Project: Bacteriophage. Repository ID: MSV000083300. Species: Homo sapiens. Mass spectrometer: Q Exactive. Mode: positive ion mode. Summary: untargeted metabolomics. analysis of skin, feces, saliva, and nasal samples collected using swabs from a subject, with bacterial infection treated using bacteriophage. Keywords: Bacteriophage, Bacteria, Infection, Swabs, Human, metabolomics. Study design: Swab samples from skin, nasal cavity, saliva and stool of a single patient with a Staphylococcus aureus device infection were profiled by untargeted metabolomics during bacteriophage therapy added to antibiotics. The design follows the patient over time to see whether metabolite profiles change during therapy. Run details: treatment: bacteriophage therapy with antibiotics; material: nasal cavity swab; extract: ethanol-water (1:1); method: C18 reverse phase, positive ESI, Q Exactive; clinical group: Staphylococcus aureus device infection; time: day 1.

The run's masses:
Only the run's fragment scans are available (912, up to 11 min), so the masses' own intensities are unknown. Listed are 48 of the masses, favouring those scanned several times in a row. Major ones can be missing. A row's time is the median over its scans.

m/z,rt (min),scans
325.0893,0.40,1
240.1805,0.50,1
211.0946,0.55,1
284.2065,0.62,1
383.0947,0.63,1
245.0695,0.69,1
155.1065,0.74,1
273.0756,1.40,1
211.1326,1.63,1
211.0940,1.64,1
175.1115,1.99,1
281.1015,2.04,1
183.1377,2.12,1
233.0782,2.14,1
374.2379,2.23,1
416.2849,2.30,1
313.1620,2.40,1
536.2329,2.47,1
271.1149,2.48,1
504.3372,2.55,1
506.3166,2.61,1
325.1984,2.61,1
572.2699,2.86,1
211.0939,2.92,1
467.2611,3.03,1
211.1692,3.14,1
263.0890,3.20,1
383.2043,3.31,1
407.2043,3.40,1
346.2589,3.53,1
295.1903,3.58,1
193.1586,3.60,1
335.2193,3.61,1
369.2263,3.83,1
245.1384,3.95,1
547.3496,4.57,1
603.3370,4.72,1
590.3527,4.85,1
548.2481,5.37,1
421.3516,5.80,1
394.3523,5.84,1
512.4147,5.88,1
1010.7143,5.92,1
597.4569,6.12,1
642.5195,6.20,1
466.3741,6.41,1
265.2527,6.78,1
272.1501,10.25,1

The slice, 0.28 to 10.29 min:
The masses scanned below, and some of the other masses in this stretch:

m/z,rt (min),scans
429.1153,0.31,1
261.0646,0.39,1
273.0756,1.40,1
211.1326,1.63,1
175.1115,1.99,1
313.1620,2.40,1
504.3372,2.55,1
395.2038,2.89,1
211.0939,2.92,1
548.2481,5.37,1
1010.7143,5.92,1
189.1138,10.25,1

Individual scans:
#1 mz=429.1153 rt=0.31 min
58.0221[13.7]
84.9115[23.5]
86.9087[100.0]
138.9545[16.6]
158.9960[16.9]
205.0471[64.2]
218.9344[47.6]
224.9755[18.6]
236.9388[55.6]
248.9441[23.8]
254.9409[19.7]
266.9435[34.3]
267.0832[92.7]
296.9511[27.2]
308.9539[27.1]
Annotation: Ion formula probably C20H22NaO9+.

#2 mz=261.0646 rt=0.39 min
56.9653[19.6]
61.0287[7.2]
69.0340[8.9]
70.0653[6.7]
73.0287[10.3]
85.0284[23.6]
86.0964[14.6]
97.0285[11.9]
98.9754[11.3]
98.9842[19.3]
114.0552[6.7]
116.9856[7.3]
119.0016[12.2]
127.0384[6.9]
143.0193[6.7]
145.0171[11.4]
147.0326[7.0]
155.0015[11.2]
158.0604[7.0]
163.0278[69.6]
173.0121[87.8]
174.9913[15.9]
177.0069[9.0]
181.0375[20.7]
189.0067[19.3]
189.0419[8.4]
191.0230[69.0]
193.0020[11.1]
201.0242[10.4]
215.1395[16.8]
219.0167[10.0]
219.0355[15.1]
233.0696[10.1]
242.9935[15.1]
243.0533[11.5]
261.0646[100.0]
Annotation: Mass differences fit H2O to 243.0533, CO to 233.0696, C3H6 to 219.0167, C5H8 to 193.0020. By mass alone: 97.0285 C5H5O2+, 86.0964 C5H12N+, 85.0284 C4H5O2+, 73.0287 C3H5O2+, 69.0340 C4H5O+.

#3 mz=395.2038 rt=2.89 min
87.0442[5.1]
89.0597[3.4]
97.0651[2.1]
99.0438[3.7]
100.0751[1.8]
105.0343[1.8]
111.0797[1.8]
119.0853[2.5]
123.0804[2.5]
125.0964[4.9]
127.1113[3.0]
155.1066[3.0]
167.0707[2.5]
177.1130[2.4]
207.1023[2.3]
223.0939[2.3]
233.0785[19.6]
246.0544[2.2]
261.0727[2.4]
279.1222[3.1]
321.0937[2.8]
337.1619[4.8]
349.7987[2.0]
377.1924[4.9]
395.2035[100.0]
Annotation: Ion formula probably C19H32NaO7+. Another ion of the same compound would help confirm this.

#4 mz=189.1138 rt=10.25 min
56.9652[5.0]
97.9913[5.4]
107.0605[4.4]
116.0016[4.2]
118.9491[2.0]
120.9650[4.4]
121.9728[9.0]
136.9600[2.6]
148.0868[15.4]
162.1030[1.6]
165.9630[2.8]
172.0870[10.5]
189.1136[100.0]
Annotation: Peaks explained: 172.0870 C10H10N3+, 162.1030 C9H12N3+, 148.0868 C8H10N3+, 107.0605 C6H7N2+. Ion formula C10H13N4+; adduct and structure open. Possibly formed in the source.

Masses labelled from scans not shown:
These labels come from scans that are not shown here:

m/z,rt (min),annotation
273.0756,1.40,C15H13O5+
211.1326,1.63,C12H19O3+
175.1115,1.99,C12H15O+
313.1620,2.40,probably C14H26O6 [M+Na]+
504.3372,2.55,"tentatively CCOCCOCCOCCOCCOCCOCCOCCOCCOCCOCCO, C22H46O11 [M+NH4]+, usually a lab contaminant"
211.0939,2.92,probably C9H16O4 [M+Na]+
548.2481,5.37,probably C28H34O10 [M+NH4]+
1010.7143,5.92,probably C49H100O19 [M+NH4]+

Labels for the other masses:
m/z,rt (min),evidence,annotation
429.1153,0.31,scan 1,tentatively C20H22NaO9+
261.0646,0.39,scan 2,no label
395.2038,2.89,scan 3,tentatively C19H32NaO7+
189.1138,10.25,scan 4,probably C10H13N4+